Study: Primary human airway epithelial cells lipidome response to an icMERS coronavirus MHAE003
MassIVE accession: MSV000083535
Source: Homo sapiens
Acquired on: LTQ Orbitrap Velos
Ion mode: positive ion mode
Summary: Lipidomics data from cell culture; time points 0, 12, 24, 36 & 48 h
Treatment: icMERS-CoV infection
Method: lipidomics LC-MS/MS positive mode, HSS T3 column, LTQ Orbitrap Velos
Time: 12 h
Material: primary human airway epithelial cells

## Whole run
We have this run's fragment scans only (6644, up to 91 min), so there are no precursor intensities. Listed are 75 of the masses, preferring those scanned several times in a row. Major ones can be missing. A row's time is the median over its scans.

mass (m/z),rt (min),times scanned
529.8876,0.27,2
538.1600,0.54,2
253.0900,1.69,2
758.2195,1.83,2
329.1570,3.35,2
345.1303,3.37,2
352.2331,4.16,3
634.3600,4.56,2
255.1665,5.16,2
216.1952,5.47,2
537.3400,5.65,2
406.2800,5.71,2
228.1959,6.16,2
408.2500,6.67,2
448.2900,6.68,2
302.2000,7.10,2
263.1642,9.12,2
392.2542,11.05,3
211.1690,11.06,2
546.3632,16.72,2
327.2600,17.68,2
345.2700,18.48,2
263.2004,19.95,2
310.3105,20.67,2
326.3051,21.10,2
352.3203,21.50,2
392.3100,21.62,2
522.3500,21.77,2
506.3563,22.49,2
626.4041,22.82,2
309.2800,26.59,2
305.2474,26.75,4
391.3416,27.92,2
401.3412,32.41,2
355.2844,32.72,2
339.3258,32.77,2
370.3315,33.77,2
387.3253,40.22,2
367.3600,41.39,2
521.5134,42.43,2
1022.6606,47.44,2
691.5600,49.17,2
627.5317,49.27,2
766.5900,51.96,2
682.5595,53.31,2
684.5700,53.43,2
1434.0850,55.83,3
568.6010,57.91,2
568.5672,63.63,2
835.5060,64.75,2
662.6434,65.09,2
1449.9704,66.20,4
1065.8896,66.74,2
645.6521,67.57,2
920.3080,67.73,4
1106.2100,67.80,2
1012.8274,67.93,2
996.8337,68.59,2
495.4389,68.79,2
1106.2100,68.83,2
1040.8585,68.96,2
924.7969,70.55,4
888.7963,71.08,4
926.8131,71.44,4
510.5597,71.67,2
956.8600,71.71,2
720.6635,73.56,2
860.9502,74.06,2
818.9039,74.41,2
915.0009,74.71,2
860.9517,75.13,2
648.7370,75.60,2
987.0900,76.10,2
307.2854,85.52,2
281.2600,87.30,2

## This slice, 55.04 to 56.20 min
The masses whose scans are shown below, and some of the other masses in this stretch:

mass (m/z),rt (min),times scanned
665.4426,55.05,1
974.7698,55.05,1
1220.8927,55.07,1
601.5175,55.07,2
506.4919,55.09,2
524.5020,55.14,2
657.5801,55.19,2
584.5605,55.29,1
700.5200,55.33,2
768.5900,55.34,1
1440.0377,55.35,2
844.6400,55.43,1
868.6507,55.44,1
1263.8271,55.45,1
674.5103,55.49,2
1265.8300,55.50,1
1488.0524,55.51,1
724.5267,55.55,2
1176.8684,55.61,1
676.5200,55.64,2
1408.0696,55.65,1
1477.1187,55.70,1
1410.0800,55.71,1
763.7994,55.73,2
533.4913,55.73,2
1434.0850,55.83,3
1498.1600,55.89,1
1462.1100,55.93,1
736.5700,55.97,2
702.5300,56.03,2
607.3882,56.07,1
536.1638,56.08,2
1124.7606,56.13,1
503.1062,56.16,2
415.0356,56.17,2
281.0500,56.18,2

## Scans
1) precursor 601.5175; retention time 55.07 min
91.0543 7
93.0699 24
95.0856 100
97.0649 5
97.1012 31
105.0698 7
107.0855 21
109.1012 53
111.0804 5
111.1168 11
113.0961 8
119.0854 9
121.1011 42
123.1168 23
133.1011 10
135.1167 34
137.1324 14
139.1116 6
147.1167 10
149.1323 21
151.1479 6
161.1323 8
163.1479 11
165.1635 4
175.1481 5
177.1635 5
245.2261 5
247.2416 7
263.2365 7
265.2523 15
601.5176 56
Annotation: C39H69O4+; most likely C39H70O5 as [M+H-H2O]+. No structure assigned.
Annotated peaks: 91.0543: C7H7+; 93.0699: C7H9+; 95.0856: C7H11+; 97.0649: C6H9O+; 97.1012: C7H13+; 105.0698: C8H9+; 107.0855: C8H11+; 109.1012: C8H13+; 111.0804: C7H11O+; 111.1168: C8H15+; 113.0961: C7H13O+; 119.0854: C9H11+; 121.1011: C9H13+; 123.1168: C9H15+; 133.1011: C10H13+; 135.1167: C10H15+; 137.1324: C10H17+; 139.1116: C9H15O+; 147.1167: C11H15+; 149.1323: C11H17+; 151.1479: C11H19+; 161.1323: C12H17+; 163.1479: C12H19+; 165.1635: C12H21+; 175.1481: C13H19+; 177.1635: C13H21+; 245.2261: C18H29+; 247.2416: C18H31+; 263.2365: C18H31O+; 265.2523: C18H33O+; 601.5176: precursor

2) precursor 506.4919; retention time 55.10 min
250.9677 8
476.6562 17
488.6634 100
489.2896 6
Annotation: Ion formula C33H64NO2+; adduct and structure open. A better scan would help confirm this. Much of the strong signal is not assigned to this ion.

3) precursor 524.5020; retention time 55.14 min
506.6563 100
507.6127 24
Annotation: Tentative composition C33H66NO3+. A better scan would help confirm this.

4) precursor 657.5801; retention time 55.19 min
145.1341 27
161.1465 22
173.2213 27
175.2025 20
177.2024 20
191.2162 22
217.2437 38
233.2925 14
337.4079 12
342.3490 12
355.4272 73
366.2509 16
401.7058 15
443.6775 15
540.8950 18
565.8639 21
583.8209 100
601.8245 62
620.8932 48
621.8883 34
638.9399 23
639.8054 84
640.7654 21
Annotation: Ion formula C43H77O4+; adduct and structure open. A better scan would help confirm this.

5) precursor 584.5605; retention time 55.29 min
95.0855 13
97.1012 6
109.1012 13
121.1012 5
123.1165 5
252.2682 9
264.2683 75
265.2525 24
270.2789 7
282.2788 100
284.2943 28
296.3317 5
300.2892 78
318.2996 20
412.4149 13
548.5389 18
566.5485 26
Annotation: Likely the lipid Cer 36:0;O3 (C36H73NO4, [M+H]+).
Annotated peaks: 95.0855: C7H11+; 97.1012: C7H13+; 109.1012: C8H13+; 121.1012: C9H13+; 123.1165: C9H15+; 252.2682: C17H34N+; 264.2683: C18H34N+; 265.2525: C18H33O+; 270.2789: C17H36NO+; 282.2788: C18H36NO+; 284.2943: C18H38NO+; 296.3317: C20H42N+; 300.2892: C18H38NO2+; 318.2996: C18H40NO3+; 412.4149: C26H54NO2+; 548.5389: C36H70NO2+; 566.5485: C36H72NO3+

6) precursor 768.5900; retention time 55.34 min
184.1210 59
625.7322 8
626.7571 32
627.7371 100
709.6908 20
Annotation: Tentative composition C44H83NO7P+. A better scan would help confirm this. Much of the strong signal is not assigned to this ion.

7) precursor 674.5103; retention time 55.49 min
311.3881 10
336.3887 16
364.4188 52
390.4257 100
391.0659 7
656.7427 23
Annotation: Tentative composition C37H73NO7P+.

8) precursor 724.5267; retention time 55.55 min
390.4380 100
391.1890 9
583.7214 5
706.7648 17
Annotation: Tentative composition C41H75NO7P+. Much of the strong signal is not assigned to this ion.

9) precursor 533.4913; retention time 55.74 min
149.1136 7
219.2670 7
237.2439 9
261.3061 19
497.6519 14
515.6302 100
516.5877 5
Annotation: Ion formula C35H65O3+; adduct and structure open. A better scan would help confirm this. Much of the strong signal is not assigned to this ion.

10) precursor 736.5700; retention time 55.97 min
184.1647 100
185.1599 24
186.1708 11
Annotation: Tentative composition C43H78NO8+. Much of the strong signal is not assigned to this ion.

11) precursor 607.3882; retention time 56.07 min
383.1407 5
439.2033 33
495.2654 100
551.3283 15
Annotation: C38H56O4P+; most likely C38H55O4P as [M+H]+. No structure assigned. Likely class: Organic phosphoric acids and derivatives.
Annotated peaks: 383.1407: C22H24O4P+; 439.2033: C26H32O4P+; 495.2654: C30H40O4P+; 551.3283: C34H48O4P+
Candidates for C38H55O4P [M+H]+, with the chance of each: CC(C)(C)c1ccc(OP(=O)(Oc2ccc(C(C)(C)C)cc2C(C)(C)C)Oc2ccc(C(C)(C)C)cc2C(C)(C)C)cc1 (in silico), p=0.16; (2-tert-butylphenyl) bis(2,4-ditert-butylphenyl) phosphate, CC(C)(C)c1ccc(OP(=O)(Oc2ccccc2C(C)(C)C)Oc2ccc(C(C)(C)C)cc2C(C)(C)C)c(C(C)(C)C)c1, p=0.04; other, p=0.80

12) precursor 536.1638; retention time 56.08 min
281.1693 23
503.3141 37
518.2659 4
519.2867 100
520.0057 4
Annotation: Likely siloxane background ion. A better scan would help confirm this.

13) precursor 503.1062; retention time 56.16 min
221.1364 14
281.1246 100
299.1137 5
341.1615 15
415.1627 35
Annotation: Likely siloxane background ion. A better scan would help confirm this.

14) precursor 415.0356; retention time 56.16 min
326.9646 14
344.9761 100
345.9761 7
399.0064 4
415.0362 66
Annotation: Likely inorganic or metal-containing ion.

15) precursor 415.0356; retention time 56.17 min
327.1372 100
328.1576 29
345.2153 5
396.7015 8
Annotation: Likely inorganic or metal-containing ion. A better scan would help confirm this.

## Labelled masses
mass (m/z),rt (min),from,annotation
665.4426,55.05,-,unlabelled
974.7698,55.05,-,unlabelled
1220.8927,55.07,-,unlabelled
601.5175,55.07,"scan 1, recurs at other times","probably C39H70O5 [M+H-H2O]+ (perhaps background, or a peak's tail)"
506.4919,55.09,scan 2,probably C33H64NO2+ (the spectrum may be mixed)
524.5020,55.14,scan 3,tentatively C33H66NO3+
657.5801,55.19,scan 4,probably C43H77O4+
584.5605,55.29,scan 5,"likely Cer 36:0;O3, C36H73NO4 [M+H]+"
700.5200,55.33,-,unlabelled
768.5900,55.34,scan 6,tentatively C44H83NO7P+ (the spectrum may be mixed)
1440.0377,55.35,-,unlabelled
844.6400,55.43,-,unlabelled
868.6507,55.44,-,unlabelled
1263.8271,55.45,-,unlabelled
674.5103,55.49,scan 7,tentatively C37H73NO7P+
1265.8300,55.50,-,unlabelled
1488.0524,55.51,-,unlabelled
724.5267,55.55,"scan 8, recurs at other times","tentatively C41H75NO7P+ (the spectrum may be mixed) (perhaps background, or a peak's tail)"
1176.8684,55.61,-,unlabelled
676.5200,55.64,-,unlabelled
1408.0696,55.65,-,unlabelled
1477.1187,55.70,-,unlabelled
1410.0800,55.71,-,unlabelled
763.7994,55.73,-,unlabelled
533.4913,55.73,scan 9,probably C35H65O3+ (the spectrum may be mixed)
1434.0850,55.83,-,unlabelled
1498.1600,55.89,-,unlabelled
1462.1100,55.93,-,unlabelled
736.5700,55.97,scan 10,tentatively C43H78NO8+ (the spectrum may be mixed)
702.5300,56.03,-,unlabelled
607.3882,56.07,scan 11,probably C38H55O4P [M+H]+
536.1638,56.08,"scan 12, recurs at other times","probably a siloxane background ion (perhaps background, or a peak's tail)"
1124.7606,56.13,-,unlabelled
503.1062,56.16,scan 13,probably a siloxane background ion
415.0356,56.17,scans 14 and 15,probably an inorganic or metal-containing ion
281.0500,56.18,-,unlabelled